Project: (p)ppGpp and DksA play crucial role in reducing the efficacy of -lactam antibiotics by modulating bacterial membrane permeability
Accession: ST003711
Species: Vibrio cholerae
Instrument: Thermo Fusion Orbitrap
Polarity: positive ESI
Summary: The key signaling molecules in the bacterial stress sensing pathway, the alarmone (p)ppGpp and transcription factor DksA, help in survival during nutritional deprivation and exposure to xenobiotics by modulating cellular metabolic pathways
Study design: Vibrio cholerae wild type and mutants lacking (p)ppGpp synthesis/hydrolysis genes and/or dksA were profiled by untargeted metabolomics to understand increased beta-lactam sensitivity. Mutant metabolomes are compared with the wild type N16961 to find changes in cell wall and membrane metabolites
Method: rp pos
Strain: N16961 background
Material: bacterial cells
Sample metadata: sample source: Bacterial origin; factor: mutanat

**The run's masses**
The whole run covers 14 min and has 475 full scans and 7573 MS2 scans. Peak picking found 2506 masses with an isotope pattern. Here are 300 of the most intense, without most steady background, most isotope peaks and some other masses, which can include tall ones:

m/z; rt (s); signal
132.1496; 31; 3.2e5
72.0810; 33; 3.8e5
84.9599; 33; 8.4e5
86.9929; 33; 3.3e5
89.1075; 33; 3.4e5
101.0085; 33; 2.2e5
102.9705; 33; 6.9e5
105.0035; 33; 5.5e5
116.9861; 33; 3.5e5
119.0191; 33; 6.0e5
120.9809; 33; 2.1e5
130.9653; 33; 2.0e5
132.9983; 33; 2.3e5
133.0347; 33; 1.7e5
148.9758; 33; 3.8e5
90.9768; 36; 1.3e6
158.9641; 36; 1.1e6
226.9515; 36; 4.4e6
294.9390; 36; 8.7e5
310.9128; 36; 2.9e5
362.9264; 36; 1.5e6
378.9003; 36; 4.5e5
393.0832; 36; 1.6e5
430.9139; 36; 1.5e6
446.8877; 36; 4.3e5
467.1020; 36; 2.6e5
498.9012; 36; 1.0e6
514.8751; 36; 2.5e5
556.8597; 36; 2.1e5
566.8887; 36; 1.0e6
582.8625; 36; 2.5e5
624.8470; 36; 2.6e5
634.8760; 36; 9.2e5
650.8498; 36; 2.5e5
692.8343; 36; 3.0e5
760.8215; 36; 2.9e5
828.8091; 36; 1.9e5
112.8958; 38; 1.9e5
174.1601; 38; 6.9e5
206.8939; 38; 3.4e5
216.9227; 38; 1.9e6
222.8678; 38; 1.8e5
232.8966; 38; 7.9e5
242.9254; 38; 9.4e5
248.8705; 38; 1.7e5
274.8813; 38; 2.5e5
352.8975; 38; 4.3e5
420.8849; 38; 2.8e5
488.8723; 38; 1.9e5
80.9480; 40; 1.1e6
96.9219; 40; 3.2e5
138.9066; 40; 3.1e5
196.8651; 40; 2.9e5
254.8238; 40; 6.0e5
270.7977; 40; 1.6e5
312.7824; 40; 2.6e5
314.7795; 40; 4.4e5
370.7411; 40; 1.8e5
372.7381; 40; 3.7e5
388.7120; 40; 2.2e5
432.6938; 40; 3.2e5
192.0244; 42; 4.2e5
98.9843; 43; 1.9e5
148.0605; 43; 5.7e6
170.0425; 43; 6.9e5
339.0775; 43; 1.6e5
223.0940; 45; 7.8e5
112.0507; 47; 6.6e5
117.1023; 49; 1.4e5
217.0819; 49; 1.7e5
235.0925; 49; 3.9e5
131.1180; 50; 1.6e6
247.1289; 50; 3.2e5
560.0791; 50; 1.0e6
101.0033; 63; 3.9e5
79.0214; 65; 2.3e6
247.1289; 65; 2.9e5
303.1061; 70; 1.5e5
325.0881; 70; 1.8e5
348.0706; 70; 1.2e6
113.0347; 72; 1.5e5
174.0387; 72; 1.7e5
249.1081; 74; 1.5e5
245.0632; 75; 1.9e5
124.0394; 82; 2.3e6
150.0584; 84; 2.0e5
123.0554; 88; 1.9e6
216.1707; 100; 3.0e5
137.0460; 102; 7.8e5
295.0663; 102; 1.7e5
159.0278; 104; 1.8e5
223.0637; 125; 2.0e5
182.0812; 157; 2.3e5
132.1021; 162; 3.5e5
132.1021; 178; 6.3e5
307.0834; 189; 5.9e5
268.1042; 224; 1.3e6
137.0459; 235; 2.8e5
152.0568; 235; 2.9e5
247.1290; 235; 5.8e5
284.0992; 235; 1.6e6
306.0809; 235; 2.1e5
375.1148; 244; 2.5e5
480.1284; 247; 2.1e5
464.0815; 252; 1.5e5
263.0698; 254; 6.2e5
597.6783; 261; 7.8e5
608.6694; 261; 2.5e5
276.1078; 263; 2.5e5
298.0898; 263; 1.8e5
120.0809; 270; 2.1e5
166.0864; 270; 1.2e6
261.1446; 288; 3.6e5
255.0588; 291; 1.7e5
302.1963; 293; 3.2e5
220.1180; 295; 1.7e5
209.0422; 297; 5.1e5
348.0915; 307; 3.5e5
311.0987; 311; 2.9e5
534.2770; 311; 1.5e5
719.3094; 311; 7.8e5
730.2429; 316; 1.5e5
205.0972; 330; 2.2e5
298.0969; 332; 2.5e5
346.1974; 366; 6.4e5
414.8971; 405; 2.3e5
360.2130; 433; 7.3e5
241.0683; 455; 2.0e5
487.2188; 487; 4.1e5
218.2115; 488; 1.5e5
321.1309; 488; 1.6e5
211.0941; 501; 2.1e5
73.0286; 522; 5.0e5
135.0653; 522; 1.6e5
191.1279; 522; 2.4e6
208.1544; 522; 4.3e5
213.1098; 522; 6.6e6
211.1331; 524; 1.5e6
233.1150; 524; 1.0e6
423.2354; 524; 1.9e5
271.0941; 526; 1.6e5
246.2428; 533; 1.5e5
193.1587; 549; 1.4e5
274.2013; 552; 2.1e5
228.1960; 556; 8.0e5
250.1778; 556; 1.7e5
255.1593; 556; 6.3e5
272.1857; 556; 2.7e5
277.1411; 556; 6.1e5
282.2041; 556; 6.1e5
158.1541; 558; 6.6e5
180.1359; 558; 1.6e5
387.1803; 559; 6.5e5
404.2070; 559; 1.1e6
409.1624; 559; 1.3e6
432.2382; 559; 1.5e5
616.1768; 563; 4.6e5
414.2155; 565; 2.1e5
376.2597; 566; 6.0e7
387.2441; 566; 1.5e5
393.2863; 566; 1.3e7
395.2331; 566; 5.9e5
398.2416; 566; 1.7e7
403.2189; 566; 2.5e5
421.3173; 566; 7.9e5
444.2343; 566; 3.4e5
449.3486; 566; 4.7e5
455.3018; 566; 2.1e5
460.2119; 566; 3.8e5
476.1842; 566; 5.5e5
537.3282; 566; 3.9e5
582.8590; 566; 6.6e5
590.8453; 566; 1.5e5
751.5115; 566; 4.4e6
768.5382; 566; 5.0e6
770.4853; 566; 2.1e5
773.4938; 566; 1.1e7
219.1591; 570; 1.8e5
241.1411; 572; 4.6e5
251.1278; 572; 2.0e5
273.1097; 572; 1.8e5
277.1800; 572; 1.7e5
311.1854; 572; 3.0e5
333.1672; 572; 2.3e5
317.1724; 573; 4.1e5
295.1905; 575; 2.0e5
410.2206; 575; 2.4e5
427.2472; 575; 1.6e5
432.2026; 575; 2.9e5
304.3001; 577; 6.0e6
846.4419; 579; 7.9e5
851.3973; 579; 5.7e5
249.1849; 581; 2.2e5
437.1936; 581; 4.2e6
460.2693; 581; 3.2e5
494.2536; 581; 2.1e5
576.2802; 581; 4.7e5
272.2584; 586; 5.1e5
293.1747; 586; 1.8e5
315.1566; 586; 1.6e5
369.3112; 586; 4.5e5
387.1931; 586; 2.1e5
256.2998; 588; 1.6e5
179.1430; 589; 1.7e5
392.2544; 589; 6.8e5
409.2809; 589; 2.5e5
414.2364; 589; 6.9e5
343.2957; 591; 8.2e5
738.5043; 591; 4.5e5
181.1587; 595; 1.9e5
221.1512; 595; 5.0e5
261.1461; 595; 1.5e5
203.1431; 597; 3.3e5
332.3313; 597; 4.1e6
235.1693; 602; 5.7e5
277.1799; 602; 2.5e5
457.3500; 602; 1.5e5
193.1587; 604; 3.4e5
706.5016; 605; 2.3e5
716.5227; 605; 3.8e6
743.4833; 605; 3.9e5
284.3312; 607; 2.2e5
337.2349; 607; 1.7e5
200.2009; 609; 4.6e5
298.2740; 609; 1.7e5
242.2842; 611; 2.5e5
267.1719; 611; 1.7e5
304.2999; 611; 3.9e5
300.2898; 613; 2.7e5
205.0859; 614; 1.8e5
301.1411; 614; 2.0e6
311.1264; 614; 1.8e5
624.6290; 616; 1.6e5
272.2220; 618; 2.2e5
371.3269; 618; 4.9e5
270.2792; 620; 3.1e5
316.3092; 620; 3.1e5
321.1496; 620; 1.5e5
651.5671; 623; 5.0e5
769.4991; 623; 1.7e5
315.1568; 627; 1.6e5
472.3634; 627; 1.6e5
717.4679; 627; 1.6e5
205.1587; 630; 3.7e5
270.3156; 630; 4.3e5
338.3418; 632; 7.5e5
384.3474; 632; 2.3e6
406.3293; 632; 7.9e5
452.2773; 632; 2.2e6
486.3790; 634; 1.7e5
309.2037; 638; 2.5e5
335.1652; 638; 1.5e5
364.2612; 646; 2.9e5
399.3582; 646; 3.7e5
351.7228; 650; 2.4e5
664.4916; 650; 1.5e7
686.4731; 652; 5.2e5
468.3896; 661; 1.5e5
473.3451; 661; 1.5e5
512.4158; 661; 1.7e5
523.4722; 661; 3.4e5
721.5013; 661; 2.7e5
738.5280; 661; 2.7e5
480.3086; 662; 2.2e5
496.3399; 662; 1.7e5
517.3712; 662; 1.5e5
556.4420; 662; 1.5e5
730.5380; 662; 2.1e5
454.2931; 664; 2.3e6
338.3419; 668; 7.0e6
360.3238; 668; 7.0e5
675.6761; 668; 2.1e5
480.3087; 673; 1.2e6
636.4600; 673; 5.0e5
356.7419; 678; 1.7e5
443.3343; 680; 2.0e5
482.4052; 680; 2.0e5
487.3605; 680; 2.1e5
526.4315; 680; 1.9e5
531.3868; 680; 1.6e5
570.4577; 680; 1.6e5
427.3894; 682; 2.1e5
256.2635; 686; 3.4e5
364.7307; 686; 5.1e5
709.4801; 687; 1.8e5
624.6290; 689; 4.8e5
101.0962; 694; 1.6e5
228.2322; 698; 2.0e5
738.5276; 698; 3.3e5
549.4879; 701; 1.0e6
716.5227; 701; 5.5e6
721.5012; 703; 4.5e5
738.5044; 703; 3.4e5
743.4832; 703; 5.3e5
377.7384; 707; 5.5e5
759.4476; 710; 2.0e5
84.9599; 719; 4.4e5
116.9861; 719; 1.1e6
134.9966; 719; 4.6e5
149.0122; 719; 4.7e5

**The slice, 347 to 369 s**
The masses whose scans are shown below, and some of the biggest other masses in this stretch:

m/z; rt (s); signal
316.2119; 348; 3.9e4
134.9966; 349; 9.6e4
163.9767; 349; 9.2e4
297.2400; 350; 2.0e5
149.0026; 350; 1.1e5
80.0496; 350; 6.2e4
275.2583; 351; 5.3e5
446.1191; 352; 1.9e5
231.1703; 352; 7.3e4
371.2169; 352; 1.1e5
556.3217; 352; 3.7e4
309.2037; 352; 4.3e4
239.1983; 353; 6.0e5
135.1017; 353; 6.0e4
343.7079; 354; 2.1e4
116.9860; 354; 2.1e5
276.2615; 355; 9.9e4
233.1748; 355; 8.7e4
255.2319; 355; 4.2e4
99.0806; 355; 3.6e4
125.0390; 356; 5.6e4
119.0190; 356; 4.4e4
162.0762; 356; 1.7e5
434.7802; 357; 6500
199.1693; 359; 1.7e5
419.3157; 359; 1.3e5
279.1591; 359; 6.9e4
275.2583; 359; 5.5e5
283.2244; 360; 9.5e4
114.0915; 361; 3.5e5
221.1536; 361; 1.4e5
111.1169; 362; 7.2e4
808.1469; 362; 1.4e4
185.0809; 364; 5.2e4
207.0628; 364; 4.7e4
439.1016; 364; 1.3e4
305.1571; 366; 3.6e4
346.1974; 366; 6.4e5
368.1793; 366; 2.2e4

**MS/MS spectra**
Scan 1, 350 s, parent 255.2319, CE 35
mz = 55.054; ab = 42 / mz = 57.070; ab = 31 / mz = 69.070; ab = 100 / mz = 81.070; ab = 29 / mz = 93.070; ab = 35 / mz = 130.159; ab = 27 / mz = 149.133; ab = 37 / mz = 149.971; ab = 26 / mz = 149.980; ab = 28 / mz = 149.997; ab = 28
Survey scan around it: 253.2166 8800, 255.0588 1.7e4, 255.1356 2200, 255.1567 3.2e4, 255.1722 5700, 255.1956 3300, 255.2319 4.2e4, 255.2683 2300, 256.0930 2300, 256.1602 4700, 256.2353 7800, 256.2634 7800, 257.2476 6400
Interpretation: Ion C16H31O2+, likely [M+H]+ of C16H30O2; structure open. Confidence 0.72. The spectrum may be mixed.
Peak assignments: 55.054 = C4H7+; 57.070 = C4H9+; 69.070 = C5H9+; 81.070 = C6H9+; 93.070 = C7H9+

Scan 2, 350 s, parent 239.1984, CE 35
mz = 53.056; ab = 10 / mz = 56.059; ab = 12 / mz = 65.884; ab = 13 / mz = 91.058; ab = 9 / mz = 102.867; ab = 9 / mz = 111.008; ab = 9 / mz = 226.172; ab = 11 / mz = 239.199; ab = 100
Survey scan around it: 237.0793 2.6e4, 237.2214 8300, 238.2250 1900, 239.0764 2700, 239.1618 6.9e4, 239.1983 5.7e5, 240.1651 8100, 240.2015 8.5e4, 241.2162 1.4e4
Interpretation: Ion formula probably C13H28NaO2+. Another ion of the same compound would help confirm this.

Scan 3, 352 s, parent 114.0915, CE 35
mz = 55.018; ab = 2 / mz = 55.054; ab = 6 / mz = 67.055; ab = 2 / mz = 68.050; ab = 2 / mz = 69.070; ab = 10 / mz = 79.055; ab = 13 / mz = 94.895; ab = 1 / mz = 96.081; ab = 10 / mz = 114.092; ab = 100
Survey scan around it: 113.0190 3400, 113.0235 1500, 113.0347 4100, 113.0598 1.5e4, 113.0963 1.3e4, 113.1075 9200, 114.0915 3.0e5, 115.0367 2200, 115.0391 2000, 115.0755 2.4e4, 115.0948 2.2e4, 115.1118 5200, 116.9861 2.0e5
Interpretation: The ion is C6H12NO+. Confidence 1.00.
Peak assignments: 55.018 = C3H3O+ (C3H9N lost); 55.054 = C4H7+ (C2H5NO lost); 67.055 = C5H7+ (CH5NO lost); 68.050 = C4H6N+ (C2H6O lost); 69.070 = C5H9+ (CH3NO lost); 79.055 = C6H7+ (H2O + NH3 lost); 96.081 = C6H10N+ (H2O lost); 114.092 = C6H12NO+ (precursor)

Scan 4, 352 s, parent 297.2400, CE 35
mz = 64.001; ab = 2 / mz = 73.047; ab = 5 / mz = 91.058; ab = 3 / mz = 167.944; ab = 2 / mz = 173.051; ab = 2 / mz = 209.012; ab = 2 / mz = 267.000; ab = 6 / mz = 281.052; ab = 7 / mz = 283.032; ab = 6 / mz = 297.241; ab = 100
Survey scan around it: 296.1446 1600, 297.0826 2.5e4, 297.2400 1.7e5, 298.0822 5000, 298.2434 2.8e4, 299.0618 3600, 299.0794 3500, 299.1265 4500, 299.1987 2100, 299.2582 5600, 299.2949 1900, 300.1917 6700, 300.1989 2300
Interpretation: The ion is C16H34NaO3+. Another ion of the same compound would help confirm this.

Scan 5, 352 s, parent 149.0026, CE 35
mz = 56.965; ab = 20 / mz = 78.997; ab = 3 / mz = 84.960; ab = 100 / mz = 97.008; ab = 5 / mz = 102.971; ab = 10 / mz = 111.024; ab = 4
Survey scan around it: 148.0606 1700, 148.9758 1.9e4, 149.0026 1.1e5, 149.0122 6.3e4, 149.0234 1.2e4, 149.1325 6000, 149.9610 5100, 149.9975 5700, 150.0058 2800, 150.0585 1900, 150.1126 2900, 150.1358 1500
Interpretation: Probably not a sample metabolite as such: calcium adduct ion, CaC5H5N2O+. Confidence 0.70.

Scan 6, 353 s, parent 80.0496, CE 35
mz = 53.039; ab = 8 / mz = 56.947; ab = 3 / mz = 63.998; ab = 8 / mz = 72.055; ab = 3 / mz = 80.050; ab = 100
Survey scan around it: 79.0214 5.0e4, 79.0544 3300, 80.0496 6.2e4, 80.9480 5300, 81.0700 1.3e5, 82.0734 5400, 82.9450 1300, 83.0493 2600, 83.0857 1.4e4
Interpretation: The ion is C5H6N+.

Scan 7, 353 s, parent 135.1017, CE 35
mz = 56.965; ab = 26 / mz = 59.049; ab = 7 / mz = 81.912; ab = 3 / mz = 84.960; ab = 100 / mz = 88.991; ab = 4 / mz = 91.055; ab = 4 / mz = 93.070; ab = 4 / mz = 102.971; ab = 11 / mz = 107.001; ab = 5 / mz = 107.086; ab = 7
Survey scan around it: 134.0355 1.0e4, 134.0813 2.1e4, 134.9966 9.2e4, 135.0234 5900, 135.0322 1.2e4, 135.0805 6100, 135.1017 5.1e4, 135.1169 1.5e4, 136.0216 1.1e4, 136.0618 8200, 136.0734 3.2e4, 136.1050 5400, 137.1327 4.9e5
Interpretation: Ion formula probably C6H15O3+. Some main peaks are unassigned, so the spectrum may be mixed. The spectrum may be mixed.

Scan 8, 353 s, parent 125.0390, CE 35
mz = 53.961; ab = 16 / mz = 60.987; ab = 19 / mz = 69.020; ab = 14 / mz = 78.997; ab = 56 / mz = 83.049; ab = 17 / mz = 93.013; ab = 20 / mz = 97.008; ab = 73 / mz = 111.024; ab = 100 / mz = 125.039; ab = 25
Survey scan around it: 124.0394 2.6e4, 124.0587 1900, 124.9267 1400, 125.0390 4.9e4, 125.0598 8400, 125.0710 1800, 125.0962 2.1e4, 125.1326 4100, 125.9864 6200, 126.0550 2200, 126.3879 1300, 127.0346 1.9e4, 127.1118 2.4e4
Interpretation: Probably not a sample metabolite as such: aluminium adduct ion, AlC2H10O4+. Confidence 0.86.

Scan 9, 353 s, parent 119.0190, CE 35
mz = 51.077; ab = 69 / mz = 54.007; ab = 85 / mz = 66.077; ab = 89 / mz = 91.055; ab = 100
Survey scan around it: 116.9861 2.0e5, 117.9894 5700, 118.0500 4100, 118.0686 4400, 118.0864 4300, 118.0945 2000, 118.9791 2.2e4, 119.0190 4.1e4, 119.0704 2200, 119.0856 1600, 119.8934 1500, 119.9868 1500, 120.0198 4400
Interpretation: Probably not a sample metabolite as such: magnesium adduct ion, MgC2H7O4+. This scan alone may not settle the call. Confidence 0.73.

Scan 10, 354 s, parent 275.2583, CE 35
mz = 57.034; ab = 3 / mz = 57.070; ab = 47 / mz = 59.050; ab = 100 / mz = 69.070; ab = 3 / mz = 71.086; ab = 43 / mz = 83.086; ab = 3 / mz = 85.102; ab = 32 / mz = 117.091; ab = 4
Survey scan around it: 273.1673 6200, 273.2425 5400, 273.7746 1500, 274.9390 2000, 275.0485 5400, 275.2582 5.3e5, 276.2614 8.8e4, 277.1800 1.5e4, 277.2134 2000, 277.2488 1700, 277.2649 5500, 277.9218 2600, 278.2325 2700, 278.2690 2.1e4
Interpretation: Ion C16H35O3+, likely [M+H]+ of C16H34O3; structure open. Confidence 0.99.
Peak assignments: 57.070 = C4H9+; 59.050 = C3H7O+; 71.086 = C5H11+; 85.102 = C6H13+
Ranked candidates for C16H34O3 [M+H]+: 1-(1-decoxypropan-2-yloxy)propan-2-ol, CCCCCCCCCCOCC(C)OCC(C)O (0.11); CC(C)CCCC(C)CCOCC(C)OCC(C)O (in silico) (0.08); not listed (0.81)

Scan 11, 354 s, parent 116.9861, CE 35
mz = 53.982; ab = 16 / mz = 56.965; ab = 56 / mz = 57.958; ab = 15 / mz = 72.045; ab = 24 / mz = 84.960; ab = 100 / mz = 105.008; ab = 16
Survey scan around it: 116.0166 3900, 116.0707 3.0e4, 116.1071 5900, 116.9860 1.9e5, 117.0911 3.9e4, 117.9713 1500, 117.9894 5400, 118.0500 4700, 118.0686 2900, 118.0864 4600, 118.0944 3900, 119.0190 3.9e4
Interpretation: Reads as inorganic or metal-containing ion. This scan alone may not settle the call. Confidence 0.78.

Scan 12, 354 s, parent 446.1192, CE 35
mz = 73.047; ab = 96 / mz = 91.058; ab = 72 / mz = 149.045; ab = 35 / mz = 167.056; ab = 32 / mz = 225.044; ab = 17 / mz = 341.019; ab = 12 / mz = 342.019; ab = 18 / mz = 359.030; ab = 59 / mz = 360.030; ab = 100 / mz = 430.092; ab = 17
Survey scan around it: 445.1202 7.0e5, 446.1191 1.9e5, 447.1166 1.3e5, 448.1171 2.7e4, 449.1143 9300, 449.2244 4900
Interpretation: Reads as siloxane background ion. Confidence 0.95.

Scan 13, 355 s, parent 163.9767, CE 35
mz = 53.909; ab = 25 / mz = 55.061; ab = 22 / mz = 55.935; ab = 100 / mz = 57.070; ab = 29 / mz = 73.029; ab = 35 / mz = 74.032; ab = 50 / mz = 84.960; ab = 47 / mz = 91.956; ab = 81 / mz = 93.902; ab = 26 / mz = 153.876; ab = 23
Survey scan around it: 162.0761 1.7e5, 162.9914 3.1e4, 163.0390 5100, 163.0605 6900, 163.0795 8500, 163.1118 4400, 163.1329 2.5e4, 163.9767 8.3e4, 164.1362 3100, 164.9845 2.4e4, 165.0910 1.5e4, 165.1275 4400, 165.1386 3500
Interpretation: Probably not a sample metabolite as such: iron adduct ion, FeC3H8O4+. Confidence 0.85.

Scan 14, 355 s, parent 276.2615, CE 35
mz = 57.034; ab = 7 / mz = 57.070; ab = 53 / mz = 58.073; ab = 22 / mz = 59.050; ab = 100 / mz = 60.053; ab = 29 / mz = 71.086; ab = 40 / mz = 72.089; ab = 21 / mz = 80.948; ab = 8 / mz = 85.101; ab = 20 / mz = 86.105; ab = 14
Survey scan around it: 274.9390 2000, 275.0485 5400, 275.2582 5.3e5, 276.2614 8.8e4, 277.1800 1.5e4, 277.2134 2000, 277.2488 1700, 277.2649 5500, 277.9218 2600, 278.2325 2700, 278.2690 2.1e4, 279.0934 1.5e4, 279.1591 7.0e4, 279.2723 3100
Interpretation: Ion C16H35O3+, likely [M+H]+ of C16H34O3; structure open. What was isolated is the M+1 isotope of that ion. Confidence 0.92.

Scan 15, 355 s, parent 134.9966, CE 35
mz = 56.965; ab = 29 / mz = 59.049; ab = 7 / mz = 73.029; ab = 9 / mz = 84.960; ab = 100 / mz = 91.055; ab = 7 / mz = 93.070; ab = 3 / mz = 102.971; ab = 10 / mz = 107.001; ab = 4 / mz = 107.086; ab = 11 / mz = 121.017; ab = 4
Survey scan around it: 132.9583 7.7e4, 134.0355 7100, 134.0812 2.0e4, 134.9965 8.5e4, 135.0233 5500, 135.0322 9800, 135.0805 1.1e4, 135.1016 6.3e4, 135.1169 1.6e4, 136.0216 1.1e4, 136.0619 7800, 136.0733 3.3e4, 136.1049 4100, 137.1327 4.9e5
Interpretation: Probably not a sample metabolite as such: calcium adduct ion, CaC2H7O4+. Confidence 0.78. The spectrum may be mixed.

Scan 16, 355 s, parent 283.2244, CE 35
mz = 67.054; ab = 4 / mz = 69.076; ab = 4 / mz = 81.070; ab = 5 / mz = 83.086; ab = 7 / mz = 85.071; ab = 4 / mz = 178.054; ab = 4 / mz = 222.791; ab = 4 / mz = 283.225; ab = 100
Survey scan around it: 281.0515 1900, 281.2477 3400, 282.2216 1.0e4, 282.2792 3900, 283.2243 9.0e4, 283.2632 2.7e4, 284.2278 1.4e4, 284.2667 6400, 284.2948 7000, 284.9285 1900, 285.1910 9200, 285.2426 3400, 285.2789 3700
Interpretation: The ion is C15H32NaO3+. Another ion of the same compound would help confirm this.

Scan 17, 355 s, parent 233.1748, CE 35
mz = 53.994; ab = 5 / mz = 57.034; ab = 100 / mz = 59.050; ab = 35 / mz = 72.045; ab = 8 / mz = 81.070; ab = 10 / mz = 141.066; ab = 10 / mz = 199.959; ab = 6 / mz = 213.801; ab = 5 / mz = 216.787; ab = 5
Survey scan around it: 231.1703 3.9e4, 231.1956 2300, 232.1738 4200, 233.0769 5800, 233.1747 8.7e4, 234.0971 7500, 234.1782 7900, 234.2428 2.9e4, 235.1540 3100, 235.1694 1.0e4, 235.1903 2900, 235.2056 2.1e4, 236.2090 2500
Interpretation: The ion is C12H25O4+. Confidence 0.98.
Peak assignments: 57.034 = C3H5O+; 59.050 = C3H7O+; 81.070 = C6H9+
Ranked candidates: C=CCOCC(C)OCC(C)OCC(C)O as [M+H]+ (0.05); Tetrapropylene glycol, CC(O)COC(C)COC(C)COC(C)CO as [M+H-H2O]+ (0.05); not listed (0.90)

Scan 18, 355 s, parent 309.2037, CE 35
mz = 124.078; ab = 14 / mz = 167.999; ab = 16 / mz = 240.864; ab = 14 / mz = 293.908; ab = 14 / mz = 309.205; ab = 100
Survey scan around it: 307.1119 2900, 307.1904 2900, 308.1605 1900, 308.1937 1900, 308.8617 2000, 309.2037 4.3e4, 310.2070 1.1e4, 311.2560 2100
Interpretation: The ion is C16H30NaO4+. Another ion of the same compound would help confirm this.

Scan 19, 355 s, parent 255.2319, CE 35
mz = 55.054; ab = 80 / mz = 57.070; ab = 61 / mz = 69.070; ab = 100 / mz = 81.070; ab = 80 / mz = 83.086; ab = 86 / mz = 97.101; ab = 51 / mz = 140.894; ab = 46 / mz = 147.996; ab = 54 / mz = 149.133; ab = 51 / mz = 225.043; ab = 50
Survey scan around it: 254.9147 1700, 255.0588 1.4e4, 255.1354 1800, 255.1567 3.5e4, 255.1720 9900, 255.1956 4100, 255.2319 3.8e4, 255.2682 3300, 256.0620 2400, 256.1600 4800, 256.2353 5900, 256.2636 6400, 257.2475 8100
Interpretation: The ion is C16H31O2+. Confidence 0.96.
Peak assignments: 55.054 = C4H7+; 57.070 = C4H9+; 69.070 = C5H9+; 81.070 = C6H9+; 83.086 = C6H11+; 97.101 = C7H13+

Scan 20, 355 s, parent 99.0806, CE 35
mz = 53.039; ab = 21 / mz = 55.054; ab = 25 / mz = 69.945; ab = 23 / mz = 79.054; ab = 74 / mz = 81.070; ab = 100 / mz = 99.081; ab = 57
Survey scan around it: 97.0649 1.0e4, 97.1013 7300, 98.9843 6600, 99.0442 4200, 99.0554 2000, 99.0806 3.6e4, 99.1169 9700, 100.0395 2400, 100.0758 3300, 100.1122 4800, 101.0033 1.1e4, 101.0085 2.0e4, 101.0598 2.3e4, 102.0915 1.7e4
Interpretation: Ion C6H11O+, likely [M+H]+ of C6H10O; structure open. Confidence 0.76.
Peak assignments: 53.039 = C4H5+ (C2H6O lost); 55.054 = C4H7+ (C2H4O lost); 81.070 = C6H9+ (H2O lost); 99.081 = C6H11O+ (precursor)
Ranked candidates for C6H10O [M+H]+: Cyclohexanone, O=C1CCCCC1 (0.21); 3-methylcyclopentanone, CC1CCC(=O)C1 (0.08); 4-hexen-3-one, CC=CC(=O)CC (0.07); not listed (0.64)

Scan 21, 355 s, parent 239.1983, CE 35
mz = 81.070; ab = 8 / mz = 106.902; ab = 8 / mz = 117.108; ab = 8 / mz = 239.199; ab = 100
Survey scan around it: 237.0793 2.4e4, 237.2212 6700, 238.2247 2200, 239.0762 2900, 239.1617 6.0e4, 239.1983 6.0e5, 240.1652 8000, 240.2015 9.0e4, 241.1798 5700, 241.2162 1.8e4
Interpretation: Ion formula probably C13H28NaO2+. Another ion of the same compound would help confirm this.

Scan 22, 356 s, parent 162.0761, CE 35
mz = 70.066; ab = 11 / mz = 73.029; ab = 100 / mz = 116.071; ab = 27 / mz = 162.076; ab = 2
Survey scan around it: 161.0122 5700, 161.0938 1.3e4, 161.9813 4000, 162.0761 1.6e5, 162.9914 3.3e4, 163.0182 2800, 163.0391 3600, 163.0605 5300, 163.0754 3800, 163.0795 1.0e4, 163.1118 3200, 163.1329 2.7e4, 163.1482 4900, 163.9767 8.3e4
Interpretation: The ion is C6H12NO4+. Confidence 0.99.
Peak assignments: 70.066 = C4H8N+ (C2H4O4 lost); 73.029 = C3H5O2+ (C3H7NO2 lost); 116.071 = C5H10NO2+ (CH2O2 lost); 162.076 = C6H12NO4+ (precursor)

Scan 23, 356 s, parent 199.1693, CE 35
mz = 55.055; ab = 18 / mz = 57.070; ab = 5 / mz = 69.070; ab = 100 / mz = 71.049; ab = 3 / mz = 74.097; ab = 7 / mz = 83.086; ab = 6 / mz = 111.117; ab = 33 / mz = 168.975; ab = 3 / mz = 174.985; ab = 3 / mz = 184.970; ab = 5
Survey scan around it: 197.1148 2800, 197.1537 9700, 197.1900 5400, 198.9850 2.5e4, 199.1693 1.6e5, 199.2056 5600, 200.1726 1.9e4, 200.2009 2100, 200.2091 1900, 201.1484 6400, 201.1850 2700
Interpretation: Ion C12H23O2+, likely [M+H]+ of C12H22O2; structure open. Confidence 0.87.
Peak assignments: 55.055 = C4H7+; 57.070 = C4H9+; 69.070 = C5H9+; 83.086 = C6H11+; 111.117 = C8H15+ (C4H8O2 lost)

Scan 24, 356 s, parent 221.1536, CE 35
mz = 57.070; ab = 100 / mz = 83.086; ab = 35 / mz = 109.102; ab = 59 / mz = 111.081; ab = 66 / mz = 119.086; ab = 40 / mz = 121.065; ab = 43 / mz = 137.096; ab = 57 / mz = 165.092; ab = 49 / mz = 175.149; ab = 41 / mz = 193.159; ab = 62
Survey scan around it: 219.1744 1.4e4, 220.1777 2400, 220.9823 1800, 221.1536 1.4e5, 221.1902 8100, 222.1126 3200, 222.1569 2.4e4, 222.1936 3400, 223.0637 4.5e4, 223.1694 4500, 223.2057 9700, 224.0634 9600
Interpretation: The ion is C14H21O2+. Confidence 1.00.
Peak assignments: 57.070 = C4H9+; 83.086 = C6H11+; 109.102 = C8H13+; 111.081 = C7H11O+; 119.086 = C9H11+; 121.065 = C8H9O+; 137.096 = C9H13O+ (C5H8O lost); 165.092 = C10H13O2+ (C4H8 lost); 175.149 = C13H19+ (CH2O2 lost); 193.159 = C13H21O+ (CO lost)

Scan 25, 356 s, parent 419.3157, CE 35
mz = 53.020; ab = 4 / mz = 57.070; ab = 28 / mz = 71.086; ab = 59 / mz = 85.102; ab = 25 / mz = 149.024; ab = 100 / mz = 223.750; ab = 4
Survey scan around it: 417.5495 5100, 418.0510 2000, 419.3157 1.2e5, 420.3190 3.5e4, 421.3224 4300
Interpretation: Best formula C26H42O4 as [M+H]+; not identified further.
Peak assignments: 57.070 = C4H9+; 71.086 = C5H11+; 85.102 = C6H13+; 149.024 = C8H5O3+

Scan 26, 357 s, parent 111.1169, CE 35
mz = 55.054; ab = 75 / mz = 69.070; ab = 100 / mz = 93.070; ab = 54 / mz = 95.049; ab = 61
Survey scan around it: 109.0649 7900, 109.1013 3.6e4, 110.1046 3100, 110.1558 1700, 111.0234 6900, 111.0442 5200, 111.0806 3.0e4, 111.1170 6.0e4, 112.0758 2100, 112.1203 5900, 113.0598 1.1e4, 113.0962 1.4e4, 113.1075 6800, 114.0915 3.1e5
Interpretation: The ion is C8H15+. Confidence 1.00.
Peak assignments: 55.054 = C4H7+ (C4H8 lost); 69.070 = C5H9+ (C3H6 lost)

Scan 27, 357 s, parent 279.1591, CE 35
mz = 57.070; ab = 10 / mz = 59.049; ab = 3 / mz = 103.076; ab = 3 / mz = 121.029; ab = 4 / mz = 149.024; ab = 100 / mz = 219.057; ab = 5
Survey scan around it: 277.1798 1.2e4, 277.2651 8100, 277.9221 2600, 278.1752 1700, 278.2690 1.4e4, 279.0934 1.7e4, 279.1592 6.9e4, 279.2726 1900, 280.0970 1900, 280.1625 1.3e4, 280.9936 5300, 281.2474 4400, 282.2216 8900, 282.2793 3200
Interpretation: Likely Dibutyl phthalate, CCCCOC(=O)c1ccccc1C(=O)OCCCC or a close isomer (C16H22O4, [M+H]+). Confidence 0.82. Class: Benzene and substituted derivatives.
Peak assignments: 57.070 = C4H9+; 121.029 = C7H5O2+; 149.024 = C8H5O3+

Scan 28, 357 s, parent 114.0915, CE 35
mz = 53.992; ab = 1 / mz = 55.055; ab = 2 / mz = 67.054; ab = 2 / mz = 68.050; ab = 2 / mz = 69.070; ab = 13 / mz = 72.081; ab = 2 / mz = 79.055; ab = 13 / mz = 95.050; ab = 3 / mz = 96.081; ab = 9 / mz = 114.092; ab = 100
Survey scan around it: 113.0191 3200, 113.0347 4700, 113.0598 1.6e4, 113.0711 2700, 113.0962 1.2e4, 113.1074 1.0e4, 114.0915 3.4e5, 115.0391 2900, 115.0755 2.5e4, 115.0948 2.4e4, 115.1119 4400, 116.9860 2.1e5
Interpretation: The ion is C6H12NO+. Confidence 1.00.
Peak assignments: 55.055 = C4H7+ (C2H5NO lost); 67.054 = C5H7+ (CH5NO lost); 68.050 = C4H6N+ (C2H6O lost); 69.070 = C5H9+ (CH3NO lost); 72.081 = C4H10N+ (C2H2O lost); 79.055 = C6H7+ (H2O + NH3 lost); 96.081 = C6H10N+ (H2O lost); 114.092 = C6H12NO+ (precursor)

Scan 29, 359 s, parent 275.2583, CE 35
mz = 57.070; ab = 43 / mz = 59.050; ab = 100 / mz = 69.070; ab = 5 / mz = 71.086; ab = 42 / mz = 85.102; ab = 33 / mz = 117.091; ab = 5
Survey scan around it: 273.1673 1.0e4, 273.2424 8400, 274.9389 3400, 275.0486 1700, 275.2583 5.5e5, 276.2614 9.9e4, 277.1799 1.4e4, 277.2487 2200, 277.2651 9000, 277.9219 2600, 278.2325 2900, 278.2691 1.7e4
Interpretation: Ion C16H35O3+, likely [M+H]+ of C16H34O3; structure open. Confidence 0.99.
Peak assignments: 57.070 = C4H9+; 59.050 = C3H7O+; 69.070 = C5H9+; 71.086 = C5H11+; 85.102 = C6H13+; 117.091 = C6H13O2+
Ranked candidates for C16H34O3 [M+H]+: 1-(1-decoxypropan-2-yloxy)propan-2-ol, CCCCCCCCCCOCC(C)OCC(C)O (0.11); CC(C)CCCC(C)CCOCC(C)OCC(C)O (in silico) (0.08); not listed (0.81)

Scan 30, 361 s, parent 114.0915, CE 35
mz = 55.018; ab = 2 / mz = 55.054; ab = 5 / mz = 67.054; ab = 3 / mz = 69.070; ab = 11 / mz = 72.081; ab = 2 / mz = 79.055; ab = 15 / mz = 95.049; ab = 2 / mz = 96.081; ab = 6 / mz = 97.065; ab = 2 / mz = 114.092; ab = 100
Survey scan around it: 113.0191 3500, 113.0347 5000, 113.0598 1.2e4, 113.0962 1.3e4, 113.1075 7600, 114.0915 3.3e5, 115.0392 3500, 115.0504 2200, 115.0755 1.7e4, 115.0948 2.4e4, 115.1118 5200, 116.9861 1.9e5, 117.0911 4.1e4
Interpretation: The ion is C6H12NO+. Confidence 1.00.
Peak assignments: 55.018 = C3H3O+ (C3H9N lost); 55.054 = C4H7+ (C2H5NO lost); 67.054 = C5H7+ (CH5NO lost); 69.070 = C5H9+ (CH3NO lost); 72.081 = C4H10N+ (C2H2O lost); 79.055 = C6H7+ (H2O + NH3 lost); 96.081 = C6H10N+ (H2O lost); 97.065 = C6H9O+ (NH3 lost); 114.092 = C6H12NO+ (precursor)

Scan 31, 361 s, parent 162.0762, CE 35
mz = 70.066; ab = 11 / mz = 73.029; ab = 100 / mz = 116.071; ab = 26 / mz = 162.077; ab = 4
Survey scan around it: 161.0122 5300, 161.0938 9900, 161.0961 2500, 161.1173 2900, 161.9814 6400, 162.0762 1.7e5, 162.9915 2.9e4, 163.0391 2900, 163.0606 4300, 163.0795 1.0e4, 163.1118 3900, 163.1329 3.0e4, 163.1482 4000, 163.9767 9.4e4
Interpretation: The ion is C6H12NO4+. Confidence 0.99.
Peak assignments: 70.066 = C4H8N+ (C2H4O4 lost); 73.029 = C3H5O2+ (C3H7NO2 lost); 116.071 = C5H10NO2+ (CH2O2 lost); 162.077 = C6H12NO4+ (precursor)

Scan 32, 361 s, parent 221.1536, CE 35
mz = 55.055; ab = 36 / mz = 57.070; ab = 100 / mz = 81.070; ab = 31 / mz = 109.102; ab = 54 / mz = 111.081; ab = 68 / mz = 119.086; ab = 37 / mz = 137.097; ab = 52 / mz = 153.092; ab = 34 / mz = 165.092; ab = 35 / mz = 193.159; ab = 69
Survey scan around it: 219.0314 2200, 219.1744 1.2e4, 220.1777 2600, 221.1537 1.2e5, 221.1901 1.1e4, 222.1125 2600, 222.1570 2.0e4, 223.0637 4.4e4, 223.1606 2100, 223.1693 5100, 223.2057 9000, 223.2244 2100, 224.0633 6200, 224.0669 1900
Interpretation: The ion is C14H21O2+. Confidence 1.00.
Peak assignments: 55.055 = C4H7+; 57.070 = C4H9+; 81.070 = C6H9+; 109.102 = C8H13+; 111.081 = C7H11O+; 119.086 = C9H11+; 137.097 = C9H13O+ (C5H8O lost); 153.092 = C9H13O2+ (C5H8 lost); 165.092 = C10H13O2+ (C4H8 lost); 193.159 = C13H21O+ (CO lost)

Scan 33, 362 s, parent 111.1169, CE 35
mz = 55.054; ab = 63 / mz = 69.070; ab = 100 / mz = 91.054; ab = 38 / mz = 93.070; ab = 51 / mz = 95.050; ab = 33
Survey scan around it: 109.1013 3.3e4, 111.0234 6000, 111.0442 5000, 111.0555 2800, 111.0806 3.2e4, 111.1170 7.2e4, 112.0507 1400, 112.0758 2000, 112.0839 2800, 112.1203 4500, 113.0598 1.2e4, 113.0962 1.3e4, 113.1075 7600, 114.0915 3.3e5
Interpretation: The ion is C8H15+. Confidence 1.00.
Peak assignments: 55.054 = C4H7+ (C4H8 lost); 69.070 = C5H9+ (C3H6 lost)

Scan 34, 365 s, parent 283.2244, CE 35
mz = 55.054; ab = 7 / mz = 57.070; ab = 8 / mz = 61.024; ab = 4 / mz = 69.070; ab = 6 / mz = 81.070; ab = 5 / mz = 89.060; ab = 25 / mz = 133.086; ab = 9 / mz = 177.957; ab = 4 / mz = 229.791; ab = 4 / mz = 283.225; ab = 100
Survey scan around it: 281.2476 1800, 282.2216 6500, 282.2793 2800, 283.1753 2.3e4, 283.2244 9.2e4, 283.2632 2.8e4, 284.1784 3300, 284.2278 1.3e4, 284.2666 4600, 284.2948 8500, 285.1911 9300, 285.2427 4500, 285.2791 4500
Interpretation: Ion C15H32NaO3+, likely [M+Na]+ of C15H32O3; structure open. Another ion of the same compound would help confirm this. Confidence 0.90.
Peak assignments: 55.054 = C4H7+; 57.070 = C4H9+; 69.070 = C5H9+; 81.070 = C6H9+; 283.225 = C15H32NaO3+ (precursor)

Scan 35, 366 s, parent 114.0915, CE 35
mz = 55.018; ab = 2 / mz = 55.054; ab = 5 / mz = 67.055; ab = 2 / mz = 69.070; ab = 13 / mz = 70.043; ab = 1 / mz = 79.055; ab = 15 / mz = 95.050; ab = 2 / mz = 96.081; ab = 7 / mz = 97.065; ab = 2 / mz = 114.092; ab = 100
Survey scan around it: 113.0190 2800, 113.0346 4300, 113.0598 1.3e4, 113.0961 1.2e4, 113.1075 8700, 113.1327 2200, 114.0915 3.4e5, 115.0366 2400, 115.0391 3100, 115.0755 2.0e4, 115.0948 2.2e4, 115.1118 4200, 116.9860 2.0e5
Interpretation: The ion is C6H12NO+. Confidence 1.00.
Peak assignments: 55.018 = C3H3O+ (C3H9N lost); 55.054 = C4H7+ (C2H5NO lost); 67.055 = C5H7+ (CH5NO lost); 69.070 = C5H9+ (CH3NO lost); 79.055 = C6H7+ (H2O + NH3 lost); 96.081 = C6H10N+ (H2O lost); 97.065 = C6H9O+ (NH3 lost); 114.092 = C6H12NO+ (precursor)

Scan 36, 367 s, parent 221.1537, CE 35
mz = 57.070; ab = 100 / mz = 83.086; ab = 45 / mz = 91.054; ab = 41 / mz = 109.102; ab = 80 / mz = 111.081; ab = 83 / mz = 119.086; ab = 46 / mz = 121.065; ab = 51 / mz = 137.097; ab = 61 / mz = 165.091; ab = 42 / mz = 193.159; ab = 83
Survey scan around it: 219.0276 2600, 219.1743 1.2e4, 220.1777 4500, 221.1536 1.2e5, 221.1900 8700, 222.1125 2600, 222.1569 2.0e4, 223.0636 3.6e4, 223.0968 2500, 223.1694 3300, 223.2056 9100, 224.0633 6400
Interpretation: The ion is C14H21O2+. Confidence 1.00.
Peak assignments: 57.070 = C4H9+; 83.086 = C6H11+; 91.054 = C7H7+; 109.102 = C8H13+; 111.081 = C7H11O+; 119.086 = C9H11+; 121.065 = C8H9O+; 137.097 = C9H13O+ (C5H8O lost); 165.091 = C10H13O2+ (C4H8 lost); 193.159 = C13H21O+ (CO lost)

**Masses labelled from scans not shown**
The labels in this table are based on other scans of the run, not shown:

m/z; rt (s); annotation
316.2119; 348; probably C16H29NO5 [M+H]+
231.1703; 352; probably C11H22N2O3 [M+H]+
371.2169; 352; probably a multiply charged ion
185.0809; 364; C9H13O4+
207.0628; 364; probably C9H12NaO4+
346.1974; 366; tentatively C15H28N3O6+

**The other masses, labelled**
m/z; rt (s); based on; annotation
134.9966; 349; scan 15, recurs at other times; probably a calcium adduct ion (perhaps background, or a peak's tail)
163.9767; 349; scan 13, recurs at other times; probably an iron adduct ion (perhaps background, or a peak's tail)
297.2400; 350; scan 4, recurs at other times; probably C16H34NaO3+ (perhaps background, or a peak's tail)
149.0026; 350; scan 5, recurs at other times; probably a calcium adduct ion (perhaps background, or a peak's tail)
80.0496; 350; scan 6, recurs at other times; probably C5H6N+ (perhaps background, or a peak's tail)
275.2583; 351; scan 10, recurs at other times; probably C16H34O3 [M+H]+ (perhaps background, or a peak's tail)
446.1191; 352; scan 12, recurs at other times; probably a siloxane background ion (perhaps background, or a peak's tail)
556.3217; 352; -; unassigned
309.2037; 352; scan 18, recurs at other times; probably C16H30NaO4+ (perhaps background, or a peak's tail)
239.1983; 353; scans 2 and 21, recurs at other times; tentatively C13H28NaO2+ (perhaps background, or a peak's tail)
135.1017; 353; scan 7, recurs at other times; tentatively C6H15O3+ (the spectrum may be mixed) (perhaps background, or a peak's tail)
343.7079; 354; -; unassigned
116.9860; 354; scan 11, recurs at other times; probably an inorganic or metal-containing ion (perhaps background, or a peak's tail)
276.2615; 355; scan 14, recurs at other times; perhaps an isotope peak of C16H35O3+ (perhaps background, or a peak's tail)
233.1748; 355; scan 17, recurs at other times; C12H25O4+ (perhaps background, or a peak's tail)
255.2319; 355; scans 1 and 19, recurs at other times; probably C16H30O2 [M+H]+ (the spectrum may be mixed) (perhaps background, or a peak's tail)
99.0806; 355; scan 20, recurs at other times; probably C6H10O [M+H]+ (perhaps background, or a peak's tail)
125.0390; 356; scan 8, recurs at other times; probably an aluminium adduct ion (perhaps background, or a peak's tail)
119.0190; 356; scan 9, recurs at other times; probably a magnesium adduct ion (perhaps background, or a peak's tail)
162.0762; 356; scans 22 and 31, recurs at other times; C6H12NO4+ (perhaps background, or a peak's tail)
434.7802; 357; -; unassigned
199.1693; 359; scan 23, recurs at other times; probably C12H22O2 [M+H]+ (perhaps background, or a peak's tail)
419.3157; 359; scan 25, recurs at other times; probably C26H42O4 [M+H]+ (perhaps background, or a peak's tail)
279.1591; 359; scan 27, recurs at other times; likely Dibutyl phthalate or an isomer, C16H22O4 [M+H]+, usually a lab contaminant (perhaps background, or a peak's tail)
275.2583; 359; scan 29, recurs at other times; probably C16H34O3 [M+H]+ (perhaps background, or a peak's tail)
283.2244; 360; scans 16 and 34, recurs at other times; probably C15H32O3 [M+Na]+ (perhaps background, or a peak's tail)
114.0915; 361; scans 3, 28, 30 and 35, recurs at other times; C6H12NO+ (perhaps background, or a peak's tail)
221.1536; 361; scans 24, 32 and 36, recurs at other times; C14H21O2+ (perhaps background, or a peak's tail)
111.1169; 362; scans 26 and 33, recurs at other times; C8H15+ (perhaps background, or a peak's tail)
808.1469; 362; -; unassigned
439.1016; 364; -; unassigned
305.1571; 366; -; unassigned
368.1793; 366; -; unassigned